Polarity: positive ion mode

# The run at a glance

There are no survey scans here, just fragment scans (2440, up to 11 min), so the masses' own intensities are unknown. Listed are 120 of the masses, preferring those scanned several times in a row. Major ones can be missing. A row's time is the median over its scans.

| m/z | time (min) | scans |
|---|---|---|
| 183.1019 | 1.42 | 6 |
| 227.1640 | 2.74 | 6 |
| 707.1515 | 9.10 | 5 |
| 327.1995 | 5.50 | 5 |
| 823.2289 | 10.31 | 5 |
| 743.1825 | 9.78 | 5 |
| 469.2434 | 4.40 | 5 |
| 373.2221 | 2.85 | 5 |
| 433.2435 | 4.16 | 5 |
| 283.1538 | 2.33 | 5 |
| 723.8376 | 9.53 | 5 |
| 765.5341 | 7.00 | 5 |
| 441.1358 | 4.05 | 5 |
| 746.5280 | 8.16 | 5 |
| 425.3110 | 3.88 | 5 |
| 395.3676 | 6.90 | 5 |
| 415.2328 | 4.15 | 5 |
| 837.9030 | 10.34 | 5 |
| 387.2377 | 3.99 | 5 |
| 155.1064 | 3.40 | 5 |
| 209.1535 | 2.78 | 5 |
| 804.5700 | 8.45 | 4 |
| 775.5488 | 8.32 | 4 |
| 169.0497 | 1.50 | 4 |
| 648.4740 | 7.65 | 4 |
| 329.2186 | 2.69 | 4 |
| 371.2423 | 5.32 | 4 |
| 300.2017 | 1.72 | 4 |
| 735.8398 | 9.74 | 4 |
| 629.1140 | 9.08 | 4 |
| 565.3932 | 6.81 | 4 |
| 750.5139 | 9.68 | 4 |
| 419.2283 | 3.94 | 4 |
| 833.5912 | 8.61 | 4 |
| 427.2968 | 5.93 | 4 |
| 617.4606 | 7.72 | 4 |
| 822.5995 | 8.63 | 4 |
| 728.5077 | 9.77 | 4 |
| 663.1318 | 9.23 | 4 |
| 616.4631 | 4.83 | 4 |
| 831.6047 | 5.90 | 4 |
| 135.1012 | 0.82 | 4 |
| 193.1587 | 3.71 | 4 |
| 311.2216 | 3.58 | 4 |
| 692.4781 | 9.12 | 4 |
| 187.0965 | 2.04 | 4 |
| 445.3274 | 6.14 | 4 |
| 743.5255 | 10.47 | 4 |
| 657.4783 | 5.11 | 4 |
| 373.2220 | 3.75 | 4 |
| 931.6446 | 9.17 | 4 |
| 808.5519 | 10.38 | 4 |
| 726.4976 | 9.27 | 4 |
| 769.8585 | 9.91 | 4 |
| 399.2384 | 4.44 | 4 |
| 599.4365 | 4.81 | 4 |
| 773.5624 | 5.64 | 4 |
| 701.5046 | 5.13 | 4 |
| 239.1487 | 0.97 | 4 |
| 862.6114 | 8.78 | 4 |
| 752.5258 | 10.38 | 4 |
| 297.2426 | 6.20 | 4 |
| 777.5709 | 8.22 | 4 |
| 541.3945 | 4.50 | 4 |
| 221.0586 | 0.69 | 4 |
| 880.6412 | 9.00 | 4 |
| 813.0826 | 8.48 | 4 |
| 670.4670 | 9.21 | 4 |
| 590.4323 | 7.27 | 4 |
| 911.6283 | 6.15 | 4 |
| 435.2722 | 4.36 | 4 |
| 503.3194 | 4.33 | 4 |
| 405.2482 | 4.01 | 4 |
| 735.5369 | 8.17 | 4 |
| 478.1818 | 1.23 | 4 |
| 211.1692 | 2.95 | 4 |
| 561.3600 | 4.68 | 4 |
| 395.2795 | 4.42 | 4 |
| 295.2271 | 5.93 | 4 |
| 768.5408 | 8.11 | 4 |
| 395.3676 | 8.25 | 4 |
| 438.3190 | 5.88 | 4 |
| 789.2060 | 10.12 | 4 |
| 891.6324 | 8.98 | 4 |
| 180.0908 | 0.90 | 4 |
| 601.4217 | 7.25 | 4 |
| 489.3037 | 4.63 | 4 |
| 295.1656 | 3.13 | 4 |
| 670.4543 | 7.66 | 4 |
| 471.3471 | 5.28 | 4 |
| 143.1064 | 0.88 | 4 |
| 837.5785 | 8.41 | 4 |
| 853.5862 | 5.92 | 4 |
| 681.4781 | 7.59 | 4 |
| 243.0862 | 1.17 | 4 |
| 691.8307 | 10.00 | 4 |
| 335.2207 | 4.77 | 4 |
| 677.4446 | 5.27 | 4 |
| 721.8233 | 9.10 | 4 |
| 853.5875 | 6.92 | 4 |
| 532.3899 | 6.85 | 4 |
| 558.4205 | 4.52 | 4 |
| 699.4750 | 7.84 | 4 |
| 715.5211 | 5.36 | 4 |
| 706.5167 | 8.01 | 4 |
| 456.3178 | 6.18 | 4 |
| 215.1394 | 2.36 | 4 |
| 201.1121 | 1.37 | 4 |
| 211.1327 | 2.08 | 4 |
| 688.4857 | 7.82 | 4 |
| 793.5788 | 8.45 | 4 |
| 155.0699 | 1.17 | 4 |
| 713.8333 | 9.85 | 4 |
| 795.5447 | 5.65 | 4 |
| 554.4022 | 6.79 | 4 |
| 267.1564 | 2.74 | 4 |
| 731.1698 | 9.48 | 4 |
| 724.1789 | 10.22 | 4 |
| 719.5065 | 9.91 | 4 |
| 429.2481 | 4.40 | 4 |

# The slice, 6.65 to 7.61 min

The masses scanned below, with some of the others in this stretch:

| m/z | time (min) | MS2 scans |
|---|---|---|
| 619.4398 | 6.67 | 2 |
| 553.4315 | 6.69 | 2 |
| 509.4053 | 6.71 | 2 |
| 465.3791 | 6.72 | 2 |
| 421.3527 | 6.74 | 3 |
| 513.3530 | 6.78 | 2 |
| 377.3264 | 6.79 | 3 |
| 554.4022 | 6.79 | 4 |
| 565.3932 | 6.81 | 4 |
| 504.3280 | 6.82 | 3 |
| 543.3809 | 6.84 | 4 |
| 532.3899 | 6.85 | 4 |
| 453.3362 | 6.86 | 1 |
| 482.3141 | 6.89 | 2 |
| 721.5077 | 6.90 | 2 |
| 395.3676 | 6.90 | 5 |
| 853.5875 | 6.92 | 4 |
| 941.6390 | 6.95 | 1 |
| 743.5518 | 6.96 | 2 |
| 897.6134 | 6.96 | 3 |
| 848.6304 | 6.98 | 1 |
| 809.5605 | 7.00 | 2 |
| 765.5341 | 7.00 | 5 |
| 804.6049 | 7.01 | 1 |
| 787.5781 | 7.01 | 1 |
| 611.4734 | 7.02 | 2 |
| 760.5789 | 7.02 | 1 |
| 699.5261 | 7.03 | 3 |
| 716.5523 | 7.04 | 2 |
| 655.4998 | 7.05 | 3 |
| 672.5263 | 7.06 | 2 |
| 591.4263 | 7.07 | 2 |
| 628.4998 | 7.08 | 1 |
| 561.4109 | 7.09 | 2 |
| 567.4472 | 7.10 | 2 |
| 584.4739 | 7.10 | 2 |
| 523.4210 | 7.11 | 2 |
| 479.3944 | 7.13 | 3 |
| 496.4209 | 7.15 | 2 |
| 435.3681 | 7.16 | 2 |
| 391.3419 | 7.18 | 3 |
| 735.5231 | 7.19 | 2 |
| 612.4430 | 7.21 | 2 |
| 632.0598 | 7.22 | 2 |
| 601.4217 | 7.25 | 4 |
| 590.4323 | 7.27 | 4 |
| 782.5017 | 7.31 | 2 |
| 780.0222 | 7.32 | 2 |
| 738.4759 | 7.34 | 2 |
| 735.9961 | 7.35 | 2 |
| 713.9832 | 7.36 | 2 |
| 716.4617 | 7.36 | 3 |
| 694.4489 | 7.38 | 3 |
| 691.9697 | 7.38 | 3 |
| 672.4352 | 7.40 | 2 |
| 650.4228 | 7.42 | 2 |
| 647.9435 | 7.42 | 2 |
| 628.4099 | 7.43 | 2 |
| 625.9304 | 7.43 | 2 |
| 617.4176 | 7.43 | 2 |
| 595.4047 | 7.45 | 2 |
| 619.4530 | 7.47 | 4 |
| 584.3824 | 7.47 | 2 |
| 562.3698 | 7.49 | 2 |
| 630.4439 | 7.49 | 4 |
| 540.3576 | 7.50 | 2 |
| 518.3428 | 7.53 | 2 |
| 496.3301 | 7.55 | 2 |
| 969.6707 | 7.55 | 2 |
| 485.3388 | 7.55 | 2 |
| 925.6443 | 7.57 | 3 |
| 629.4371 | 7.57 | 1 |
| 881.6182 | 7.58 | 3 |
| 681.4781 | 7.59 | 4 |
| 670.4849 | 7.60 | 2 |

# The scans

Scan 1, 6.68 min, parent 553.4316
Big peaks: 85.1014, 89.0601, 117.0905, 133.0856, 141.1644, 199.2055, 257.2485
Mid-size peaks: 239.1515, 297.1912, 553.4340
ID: Ion C29H61O9+, likely [M+H]+ of C29H60O9; structure open. Estimated probability 0.98. Class: Organooxygen compounds.
Chance of each structure for C29H60O9 [M+H]+: CCCCCCCCCCOCC(C)OCC(C)OCC(C)OCCOCCOCCOCCOCCO (in silico) (0.17); other (0.83)
Peak formulas, by exact mass: 553.4340 C29H61O9+ precursor; 199.2055 C13H27O+; 141.1644 C10H21+; 133.0856 C6H13O3+; 117.0905 C6H13O2+; 89.0601 C4H9O2+; 85.1014 C6H13+

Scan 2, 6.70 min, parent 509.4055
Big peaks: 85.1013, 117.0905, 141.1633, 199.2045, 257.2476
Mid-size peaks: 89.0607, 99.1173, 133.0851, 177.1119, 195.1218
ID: Ion C27H57O8+, likely [M+H]+ of C27H56O8; structure open. Estimated probability 0.93. Class: Organooxygen compounds.
Chance of each structure for C27H56O8 [M+H]+: CCCCCCCCCCOCC(C)OCC(C)OCC(C)OCCOCCOCCOCCO (in silico) (0.19); other (0.81)
Peak formulas, by exact mass: 257.2476 C16H33O2+; 199.2045 C13H27O+; 195.1218 C8H19O5+; 141.1633 C10H21+; 117.0905 C6H13O2+; 99.1173 C7H15+; 85.1013 C6H13+

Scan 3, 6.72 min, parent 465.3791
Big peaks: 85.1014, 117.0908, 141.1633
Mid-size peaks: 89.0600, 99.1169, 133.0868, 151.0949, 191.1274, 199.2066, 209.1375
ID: Ion C25H53O7+, likely [M+H]+ of C25H52O7; structure open. Estimated probability 0.92. Class: Organooxygen compounds.
Chance of each structure for C25H52O7 [M+H]+: CCCCCCCCCCOCC(C)OCC(C)OCC(C)OCCOCCOCCO (in silico) (0.14); other (0.86)
Peak formulas, by exact mass: 209.1375 C9H21O5+; 191.1274 C9H19O4+; 141.1633 C10H21+; 117.0908 C6H13O2+; 99.1169 C7H15+; 85.1014 C6H13+

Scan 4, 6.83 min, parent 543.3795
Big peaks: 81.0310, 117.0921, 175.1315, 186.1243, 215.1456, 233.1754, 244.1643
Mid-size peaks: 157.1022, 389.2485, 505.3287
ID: No formula scored well. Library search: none.

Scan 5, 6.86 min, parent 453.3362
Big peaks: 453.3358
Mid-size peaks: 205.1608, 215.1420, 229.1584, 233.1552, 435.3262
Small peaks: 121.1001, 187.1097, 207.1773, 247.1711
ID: Ion formula C30H45O3+; adduct and structure open. This scan alone may not settle the call.

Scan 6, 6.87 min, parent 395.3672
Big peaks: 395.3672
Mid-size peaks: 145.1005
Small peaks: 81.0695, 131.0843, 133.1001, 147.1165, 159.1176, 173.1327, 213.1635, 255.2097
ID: Best ion formula, uncertain: C29H47+. Estimated probability 0.88. Class: Steroids and steroid derivatives.
Chance of each structure: Ikshusterol, CCC(CCC(C)C1CCC2C3C(O)C=C4CC(O)CCC4(C)C3CCC12C)C(C)C as [M+H-2H2O]+ (0.19); Stigmast-4-ene-3,6-diol, CCC(CCC(C)C1CCC2C3CC(O)C4=CC(O)CCC4(C)C3CCC12C)C(C)C as [M+H-2H2O]+ (0.04); CCC(CCC(C)C1CCC2C3C=CC4=CC=CCC4(C)C3CCC12C)C(C)C as [M+H]+ (0.04); other (0.73)
Peak formulas, by exact mass: 395.3672 C29H47+ precursor; 255.2097 C19H27+; 213.1635 C16H21+; 173.1327 C13H17+; 147.1165 C11H15+; 145.1005 C11H13+; 133.1001 C10H13+; 131.0843 C10H11+; 81.0695 C6H9+

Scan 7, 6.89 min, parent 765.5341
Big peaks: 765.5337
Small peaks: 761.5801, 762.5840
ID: Best ion formula, uncertain: C38H78NaO13+. This ion alone may not settle the call.

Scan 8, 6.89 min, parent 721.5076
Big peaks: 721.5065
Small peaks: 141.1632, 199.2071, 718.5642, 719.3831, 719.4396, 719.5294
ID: Best ion formula, uncertain: C36H74NaO12+. This ion alone may not settle the call.

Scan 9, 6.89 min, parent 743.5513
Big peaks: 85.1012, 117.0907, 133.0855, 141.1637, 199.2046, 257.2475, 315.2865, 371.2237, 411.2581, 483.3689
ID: Best ion formula, uncertain: C38H79O13+. Estimated probability 0.83.
Chance of each structure for C38H78O13 [M+H]+: CCCCCCCCCCCCCCOCCOCCOCCOCCOCCOCCOCCOCCOCCOCCOCCOCCO (0.09); CCCCCCCCCCCCCCCCOC(O)COCCOCCOCCOCCOCCOCCOCCOCCOCCOCCO (0.04); CCCCCCCCCCCCCCCCOCCOCCOCCOCCOCC(O)COCC(O)COCCOCCOCCOCCO (0.04); other (0.83)
Peak formulas, by exact mass: 411.2581 C19H39O9+; 257.2475 C16H33O2+; 199.2046 C13H27O+; 141.1637 C10H21+; 133.0855 C6H13O3+; 117.0907 C6H13O2+; 85.1012 C6H13+

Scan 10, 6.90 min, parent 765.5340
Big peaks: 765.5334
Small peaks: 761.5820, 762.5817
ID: Best ion formula, uncertain: C38H78NaO13+. This ion alone may not settle the call.

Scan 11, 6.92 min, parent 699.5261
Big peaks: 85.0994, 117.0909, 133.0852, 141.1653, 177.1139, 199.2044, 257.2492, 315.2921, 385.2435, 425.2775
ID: Best ion formula, uncertain: C36H75O12+.

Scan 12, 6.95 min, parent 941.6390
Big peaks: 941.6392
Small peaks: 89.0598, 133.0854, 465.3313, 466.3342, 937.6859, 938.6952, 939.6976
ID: Fragments with one fitting formula: 133.0854 C6H13O3+, 89.0598 C4H9O2+. Often a marker: 133.0854 (polyethylene glycol unit), 89.0598 (polyethylene glycol unit); isomers are possible. No formula scored well. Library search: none.

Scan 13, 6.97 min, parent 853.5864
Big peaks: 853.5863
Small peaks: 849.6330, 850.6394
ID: Best ion formula, uncertain: C42H86NaO15+. This ion alone may not settle the call.

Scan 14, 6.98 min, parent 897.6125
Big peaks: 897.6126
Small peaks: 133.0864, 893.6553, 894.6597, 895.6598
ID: Best ion formula, uncertain: C44H90NaO16+. This ion alone may not settle the call.

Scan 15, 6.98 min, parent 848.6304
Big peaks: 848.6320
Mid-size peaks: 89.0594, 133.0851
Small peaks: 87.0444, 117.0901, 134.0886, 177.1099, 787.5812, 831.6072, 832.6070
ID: Best ion formula, uncertain: C42H90NO15+. This scan alone may not settle the call. Estimated probability 0.73.
Chance of each structure for C42H86O15 [M+NH4]+: CCCCCCCCCCCCCCOCCOCCOCCOCCOCCOCCOCCOCCOCCOCCOCCOCCOCCOCCO (0.24); other (0.76)
Peak formulas, by exact mass: 848.6320 C42H90NO15+ precursor; 133.0851 C6H13O3+; 117.0901 C6H13O2+; 89.0594 C4H9O2+; 87.0444 C4H7O2+

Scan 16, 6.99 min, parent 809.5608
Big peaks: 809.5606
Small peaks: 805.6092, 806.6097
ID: Best ion formula, uncertain: C40H82NaO14+. This ion alone may not settle the call.

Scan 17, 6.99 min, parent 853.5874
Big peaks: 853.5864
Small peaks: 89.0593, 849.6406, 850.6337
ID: Best ion formula, uncertain: C42H86NaO15+. This ion alone may not settle the call.

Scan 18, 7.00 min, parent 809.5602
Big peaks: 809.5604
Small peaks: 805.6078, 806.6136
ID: Best ion formula, uncertain: C40H82NaO14+. This ion alone may not settle the call.

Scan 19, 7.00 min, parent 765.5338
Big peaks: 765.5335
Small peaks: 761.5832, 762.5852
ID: Best ion formula, uncertain: C38H78NaO13+. This ion alone may not settle the call.

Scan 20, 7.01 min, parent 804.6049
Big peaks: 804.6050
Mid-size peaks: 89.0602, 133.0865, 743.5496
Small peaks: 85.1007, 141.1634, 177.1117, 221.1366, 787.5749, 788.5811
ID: Ion C40H86NO14+, likely [M+NH4]+ of C40H82O14; structure open. Estimated probability 0.75.
Chance of each structure for C40H82O14 [M+NH4]+: CCCCCCCCCCCCCCOCCOCCOCCOCCOCCOCCOCCOCCOCCOCCOCCOCCOCCO (0.40); other (0.60)
Peak formulas, by exact mass: 804.6050 C40H86NO14+ precursor; 787.5749 C40H83O14+ (NH3 lost); 743.5496 C38H79O13+ (C2H7NO lost); 177.1117 C8H17O4+; 141.1634 C10H21+; 133.0865 C6H13O3+; 89.0602 C4H9O2+; 85.1007 C6H13+

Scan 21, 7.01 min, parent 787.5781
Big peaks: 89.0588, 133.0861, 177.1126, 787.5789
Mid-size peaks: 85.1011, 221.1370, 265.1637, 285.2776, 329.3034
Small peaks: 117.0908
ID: Elutes with scan 20, and the two masses fit one molecule, C40H82O14, as [M+NH4]+ there and [M+H]+ here. So this ion is probably C40H83O14+.
Chance of each structure for C40H82O14 [M+H]+: CCCCCCCCCCCCCCOCCOCCOCCOCCOCCOCCOCCOCCOCCOCCOCCOCCOCCO (0.35); other (0.65)
Peak formulas, by exact mass: 787.5789 C40H83O14+ precursor; 329.3034 C20H41O3+; 285.2776 C18H37O2+; 265.1637 C12H25O6+; 221.1370 C10H21O5+; 177.1126 C8H17O4+; 133.0861 C6H13O3+; 117.0908 C6H13O2+; 89.0588 C4H9O2+; 85.1011 C6H13+

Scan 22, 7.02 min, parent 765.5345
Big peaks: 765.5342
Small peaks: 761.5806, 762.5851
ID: Best ion formula, uncertain: C38H78NaO13+. This ion alone may not settle the call.

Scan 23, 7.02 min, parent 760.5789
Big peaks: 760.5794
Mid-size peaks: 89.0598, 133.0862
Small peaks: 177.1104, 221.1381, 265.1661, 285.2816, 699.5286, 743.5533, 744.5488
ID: [M+NH4]+ of C38H78O13; a weak lead is CCCCCCCCCCCCCCOCCOCCOCCOCCOCCOCCOCCOCCOCCOCCOCCOCCO or something close to it.

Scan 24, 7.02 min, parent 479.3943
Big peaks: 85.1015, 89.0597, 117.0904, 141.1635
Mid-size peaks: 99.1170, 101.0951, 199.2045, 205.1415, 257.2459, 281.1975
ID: Ion C26H55O7+, likely [M+H]+ of C26H54O7; structure open. Estimated probability 0.77.
Chance of each structure for C26H54O7 [M+H]+: CCCCCCCCCCCCOCC(C)OCC(C)OCCOCCOCCOCCO (0.21); CCCCCCCCCCCCOCCOCCOCCOCCOCCOCCOCC (0.10); CCCCCCCCCCOCCOCCOCCOCCOCCOCCCCCCO (0.06); 3,6,9,12,15,18-Hexaoxadotriacontan-1-ol, CCCCCCCCCCCCCCOCCOCCOCCOCCOCCOCCO (0.05); CCCCCCCCCCCCCC(O)OCCOCCOCCOCCOCCOCC (0.03); other (0.55)
Peak formulas, by exact mass: 257.2459 C16H33O2+; 199.2045 C13H27O+; 141.1635 C10H21+; 117.0904 C6H13O2+; 101.0951 C6H13O+; 99.1170 C7H15+; 85.1015 C6H13+

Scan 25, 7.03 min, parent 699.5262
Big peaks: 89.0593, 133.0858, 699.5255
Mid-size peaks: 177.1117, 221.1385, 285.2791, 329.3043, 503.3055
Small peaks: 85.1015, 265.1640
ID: Ion C36H75O12+, likely [M+H]+ of C36H74O12; structure open. Estimated probability 0.96. Class: Organooxygen compounds.
Chance of each structure for C36H74O12 [M+H]+: CCCCCCCCCCCCCCOCCOCCOCCOCCOCCOCCOCCOCCOCCOCCOCCO (0.47); other (0.53)
Peak formulas, by exact mass: 699.5255 C36H75O12+ precursor; 503.3055 C22H47O12+; 329.3043 C20H41O3+; 285.2791 C18H37O2+; 265.1640 C12H25O6+; 221.1385 C10H21O5+; 177.1117 C8H17O4+; 133.0858 C6H13O3+; 89.0593 C4H9O2+; 85.1015 C6H13+

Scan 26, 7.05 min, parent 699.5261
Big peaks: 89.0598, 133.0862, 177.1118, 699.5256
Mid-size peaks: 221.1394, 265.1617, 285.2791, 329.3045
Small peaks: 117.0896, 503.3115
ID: Ion C36H75O12+, likely [M+H]+ of C36H74O12; structure open. Estimated probability 0.93. Class: Organooxygen compounds.
Chance of each structure for C36H74O12 [M+H]+: CCCCCCCCCCCCCCOCCOCCOCCOCCOCCOCCOCCOCCOCCOCCOCCO (0.47); other (0.53)
Peak formulas, by exact mass: 699.5256 C36H75O12+ precursor; 329.3045 C20H41O3+; 285.2791 C18H37O2+; 177.1118 C8H17O4+; 133.0862 C6H13O3+; 89.0598 C4H9O2+

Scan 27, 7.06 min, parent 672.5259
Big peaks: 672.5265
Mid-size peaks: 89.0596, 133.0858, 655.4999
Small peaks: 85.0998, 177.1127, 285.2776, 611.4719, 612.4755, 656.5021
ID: Ion C34H74NO11+, likely [M+NH4]+ of C34H70O11; structure open. Estimated probability 0.94. Class: Organooxygen compounds.
Chance of each structure for C34H70O11 [M+NH4]+: CCCCCCCCCCCCCCOCCOCCOCCOCCOCCOCCOCCOCCOCCOCCO (0.49); other (0.51)
Peak formulas, by exact mass: 672.5265 C34H74NO11+ precursor; 611.4719 C32H67O10+ (C2H7NO lost); 285.2776 C18H37O2+; 133.0858 C6H13O3+; 89.0596 C4H9O2+

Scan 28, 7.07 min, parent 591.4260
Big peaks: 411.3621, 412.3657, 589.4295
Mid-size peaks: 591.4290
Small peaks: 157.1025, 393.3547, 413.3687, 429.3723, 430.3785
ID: Ion C35H59O7+, likely [M+H]+ of C35H58O7; structure open.

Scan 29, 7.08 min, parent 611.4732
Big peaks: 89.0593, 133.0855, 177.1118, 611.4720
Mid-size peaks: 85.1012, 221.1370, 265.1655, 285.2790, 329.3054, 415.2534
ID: Likely CCCCCCCCCCCCCCOCCOCCOCCOCCOCCOCCOCCOCCOCCO or a close isomer (C32H66O10, [M+H]+). Estimated probability 0.72. Class: Organooxygen compounds.
Peak formulas, by exact mass: 611.4720 C32H67O10+ precursor; 415.2534 C18H39O10+; 285.2790 C18H37O2+; 221.1370 C10H21O5+; 177.1118 C8H17O4+; 133.0855 C6H13O3+; 89.0593 C4H9O2+; 85.1012 C6H13+

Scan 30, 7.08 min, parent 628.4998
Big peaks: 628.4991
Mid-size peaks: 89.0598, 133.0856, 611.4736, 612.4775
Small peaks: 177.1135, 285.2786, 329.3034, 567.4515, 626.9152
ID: Comes out with scan 29, and the two masses fit one molecule, C32H66O10, as [M+H]+ there and [M+NH4]+ here. The ion is then C32H70NO10+.

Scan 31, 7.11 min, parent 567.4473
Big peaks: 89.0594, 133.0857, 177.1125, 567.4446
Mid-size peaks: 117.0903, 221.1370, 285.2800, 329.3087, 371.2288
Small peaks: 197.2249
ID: Ion C30H63O9+, likely [M+H]+ of C30H62O9; structure open. Estimated probability 0.95. Class: Organooxygen compounds.
Chance of each structure for C30H62O9 [M+H]+: CCCCCCCCCCCCCCOCCOCCOCCOCCOCCOCCOCCOCCO (0.49); other (0.51)
Peak formulas, by exact mass: 567.4446 C30H63O9+ precursor; 221.1370 C10H21O5+; 197.2249 C14H29+; 177.1125 C8H17O4+; 133.0857 C6H13O3+; 117.0903 C6H13O2+; 89.0594 C4H9O2+

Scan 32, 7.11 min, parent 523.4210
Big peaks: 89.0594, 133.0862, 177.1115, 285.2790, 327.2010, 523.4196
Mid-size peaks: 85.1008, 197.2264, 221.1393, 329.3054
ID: Ion C28H59O8+, likely [M+H]+ of C28H58O8; structure open. Estimated probability 0.96. Class: Organooxygen compounds.
Chance of each structure for C28H58O8 [M+H]+: CCCCCCCCCCCCCCOCCOCCOCCOCCOCCOCCOCCO (0.45); other (0.55)
Peak formulas, by exact mass: 523.4196 C28H59O8+ precursor; 327.2010 C14H31O8+; 285.2790 C18H37O2+; 197.2264 C14H29+; 85.1008 C6H13+

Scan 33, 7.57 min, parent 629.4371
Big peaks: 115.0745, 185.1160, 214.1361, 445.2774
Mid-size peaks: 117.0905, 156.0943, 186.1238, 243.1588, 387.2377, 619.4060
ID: Fragments with one fitting formula: 117.0905 C6H13O2+. No formula scored well. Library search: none.

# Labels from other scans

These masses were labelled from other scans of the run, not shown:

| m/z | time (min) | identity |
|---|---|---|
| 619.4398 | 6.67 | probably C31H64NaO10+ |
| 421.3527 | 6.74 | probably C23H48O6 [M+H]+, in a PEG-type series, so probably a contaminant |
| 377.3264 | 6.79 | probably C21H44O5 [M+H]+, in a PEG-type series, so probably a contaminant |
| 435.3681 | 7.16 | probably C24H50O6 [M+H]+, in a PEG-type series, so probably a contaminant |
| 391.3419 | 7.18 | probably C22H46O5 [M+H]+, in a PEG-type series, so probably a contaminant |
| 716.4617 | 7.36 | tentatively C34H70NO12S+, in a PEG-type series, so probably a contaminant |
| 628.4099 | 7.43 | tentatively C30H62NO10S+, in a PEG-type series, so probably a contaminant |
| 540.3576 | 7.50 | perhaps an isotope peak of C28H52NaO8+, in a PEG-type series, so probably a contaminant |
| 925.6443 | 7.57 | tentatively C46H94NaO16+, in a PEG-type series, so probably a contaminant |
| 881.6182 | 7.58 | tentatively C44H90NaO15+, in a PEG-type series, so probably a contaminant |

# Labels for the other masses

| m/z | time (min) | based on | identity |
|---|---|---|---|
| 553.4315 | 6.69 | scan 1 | probably C29H60O9 [M+H]+, in a PEG-type series, so probably a contaminant |
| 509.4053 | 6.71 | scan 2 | probably C27H56O8 [M+H]+, in a PEG-type series, so probably a contaminant |
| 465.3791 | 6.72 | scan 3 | probably C25H52O7 [M+H]+, in a PEG-type series, so probably a contaminant |
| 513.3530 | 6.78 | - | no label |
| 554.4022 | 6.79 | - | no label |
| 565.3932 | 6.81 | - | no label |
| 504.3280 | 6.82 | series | probably a PEG-type polymer or detergent, in a series with steps of C2H4O |
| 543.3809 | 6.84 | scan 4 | no label |
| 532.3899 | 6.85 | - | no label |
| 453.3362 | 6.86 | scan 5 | probably C30H45O3+ |
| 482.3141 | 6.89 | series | probably a PEG-type polymer or detergent, in a series with steps of C2H4O |
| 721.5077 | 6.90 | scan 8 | tentatively C36H74NaO12+ |
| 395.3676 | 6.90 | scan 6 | tentatively C29H47+ |
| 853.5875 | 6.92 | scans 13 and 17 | tentatively C42H86NaO15+ |
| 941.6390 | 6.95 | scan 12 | no label |
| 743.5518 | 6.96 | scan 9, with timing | probably [M+H]+ of the molecule that gives 760.5789 (C38H78O13), usually a lab contaminant |
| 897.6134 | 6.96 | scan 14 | tentatively C44H90NaO16+ |
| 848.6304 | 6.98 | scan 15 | tentatively C42H90NO15+, in a PEG-type series, so probably a contaminant |
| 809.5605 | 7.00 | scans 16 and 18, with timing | probably [M+Na]+ of the molecule that gives 787.5781 (C40H82O14), in a PEG-type series, so probably a contaminant |
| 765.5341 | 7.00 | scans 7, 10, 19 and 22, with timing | probably [M+Na]+ of the molecule that gives 760.5789 (C38H78O13), usually a lab contaminant |
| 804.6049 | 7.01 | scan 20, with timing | probably [M+NH4]+ of the molecule that gives 787.5781 (C40H82O14), in a PEG-type series, so probably a contaminant |
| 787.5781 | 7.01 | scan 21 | probably C40H82O14 [M+H]+, in a PEG-type series, so probably a contaminant |
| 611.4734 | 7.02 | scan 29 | likely CCCCCCCCCCCCCCOCCOCCOCCOCCOCCOCCOCCOCCOCCO or an isomer, C32H66O10 [M+H]+, usually a lab contaminant |
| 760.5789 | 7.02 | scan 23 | tentatively CCCCCCCCCCCCCCOCCOCCOCCOCCOCCOCCOCCOCCOCCOCCOCCOCCO or an isomer, C38H78O13 [M+NH4]+, usually a lab contaminant |
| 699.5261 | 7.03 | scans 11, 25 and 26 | probably C36H74O12 [M+H]+, in a PEG-type series, so probably a contaminant |
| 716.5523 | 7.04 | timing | probably [M+NH4]+ of the molecule that gives 699.5261 (C36H74O12), in a PEG-type series, so probably a contaminant |
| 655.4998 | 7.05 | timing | probably [M+H]+ of the molecule that gives 672.5263 (C34H70O11), in a PEG-type series, so probably a contaminant |
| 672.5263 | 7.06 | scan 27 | probably C34H70O11 [M+NH4]+, in a PEG-type series, so probably a contaminant |
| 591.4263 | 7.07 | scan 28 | probably C35H58O7 [M+H]+ |
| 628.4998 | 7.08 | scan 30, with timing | probably [M+NH4]+ of the molecule that gives 611.4734 (likely CCCCCCCCCCCCCCOCCOCCOCCOCCOCCOCCOCCOCCOCCO or an isomer), usually a lab contaminant |
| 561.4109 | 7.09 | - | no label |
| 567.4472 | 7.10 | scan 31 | probably C30H62O9 [M+H]+, in a PEG-type series, so probably a contaminant |
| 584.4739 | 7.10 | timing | probably [M+NH4]+ of the molecule that gives 567.4472 (C30H62O9), in a PEG-type series, so probably a contaminant |
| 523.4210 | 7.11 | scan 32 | probably C28H58O8 [M+H]+, in a PEG-type series, so probably a contaminant |
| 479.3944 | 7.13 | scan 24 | probably C26H54O7 [M+H]+, in a PEG-type series, so probably a contaminant |
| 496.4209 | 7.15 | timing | probably [M+NH4]+ of the molecule that gives 479.3944 (C26H54O7), in a PEG-type series, so probably a contaminant |
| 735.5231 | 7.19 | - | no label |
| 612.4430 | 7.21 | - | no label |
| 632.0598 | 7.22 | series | probably a PEG-type polymer or detergent, in a series with steps of C2H4O |
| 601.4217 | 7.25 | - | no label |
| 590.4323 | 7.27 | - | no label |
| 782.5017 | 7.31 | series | probably a PEG-type polymer or detergent, in a series with steps of C2H4O |
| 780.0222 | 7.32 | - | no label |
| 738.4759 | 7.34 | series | probably a PEG-type polymer or detergent, in a series with steps of C2H4O |
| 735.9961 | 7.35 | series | probably a PEG-type polymer or detergent, in a series with steps of C2H4O |
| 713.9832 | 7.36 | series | probably a PEG-type polymer or detergent, in a series with steps of C2H4O |
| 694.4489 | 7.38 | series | probably a PEG-type polymer or detergent, in a series with steps of C2H4O |
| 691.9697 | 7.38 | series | probably a PEG-type polymer or detergent, in a series with steps of C2H4O |
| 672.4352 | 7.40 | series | probably a PEG-type polymer or detergent, in a series with steps of C2H4O |
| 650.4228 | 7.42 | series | probably a PEG-type polymer or detergent, in a series with steps of C2H4O |
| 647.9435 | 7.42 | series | probably a PEG-type polymer or detergent, in a series with steps of C2H4O |
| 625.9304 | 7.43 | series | probably a PEG-type polymer or detergent, in a series with steps of C2H4O |
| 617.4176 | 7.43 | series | probably a PEG-type polymer or detergent, in a series with steps of C2H4O |
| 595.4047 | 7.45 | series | probably a PEG-type polymer or detergent, in a series with steps of C2H4O |
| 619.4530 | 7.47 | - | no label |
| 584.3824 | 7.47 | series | probably a PEG-type polymer or detergent, in a series with steps of C2H4O |
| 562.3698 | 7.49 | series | probably a PEG-type polymer or detergent, in a series with steps of C2H4O |
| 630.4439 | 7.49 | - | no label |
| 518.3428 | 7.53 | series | probably a PEG-type polymer or detergent, in a series with steps of C2H4O |
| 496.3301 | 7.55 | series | probably a PEG-type polymer or detergent, in a series with steps of C2H4O |
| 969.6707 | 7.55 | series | probably a PEG-type polymer or detergent, in a series with steps of C2H4O |
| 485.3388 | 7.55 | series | probably a PEG-type polymer or detergent, in a series with steps of C2H4O |
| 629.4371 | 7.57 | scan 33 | no label |
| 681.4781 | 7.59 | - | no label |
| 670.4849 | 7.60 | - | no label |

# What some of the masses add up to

- At 7.01 min, 3 masses probably come from one molecule, C40H82O14, in a PEG-type series, so probably a contaminant: 787.5781 [M+H]+, 809.5605 [M+Na]+ and 804.6049 [M+NH4]+.
- At 7.02 min, 2 masses probably come from one molecule, likely CCCCCCCCCCCCCCOCCOCCOCCOCCOCCOCCOCCOCCOCCO or an isomer (C32H66O10), usually a lab contaminant: 611.4734 [M+H]+ and 628.4998 [M+NH4]+.
- At 7.02 min, 3 masses probably come from one molecule, tentatively CCCCCCCCCCCCCCOCCOCCOCCOCCOCCOCCOCCOCCOCCOCCOCCOCCO or an isomer (C38H78O13), usually a lab contaminant: 760.5789 [M+NH4]+, 743.5518 [M+H]+ and 765.5341 [M+Na]+.
- At 7.03 min, 2 masses probably come from one molecule, C36H74O12, in a PEG-type series, so probably a contaminant: 699.5261 [M+H]+ and 716.5523 [M+NH4]+.
- At 7.06 min, 2 masses probably come from one molecule, C34H70O11, in a PEG-type series, so probably a contaminant: 672.5263 [M+NH4]+ and 655.4998 [M+H]+.
- At 7.10 min, 2 masses probably come from one molecule, C30H62O9, in a PEG-type series, so probably a contaminant: 567.4472 [M+H]+ and 584.4739 [M+NH4]+.
- At 7.13 min, 2 masses probably come from one molecule, C26H54O7, in a PEG-type series, so probably a contaminant: 479.3944 [M+H]+ and 496.4209 [M+NH4]+.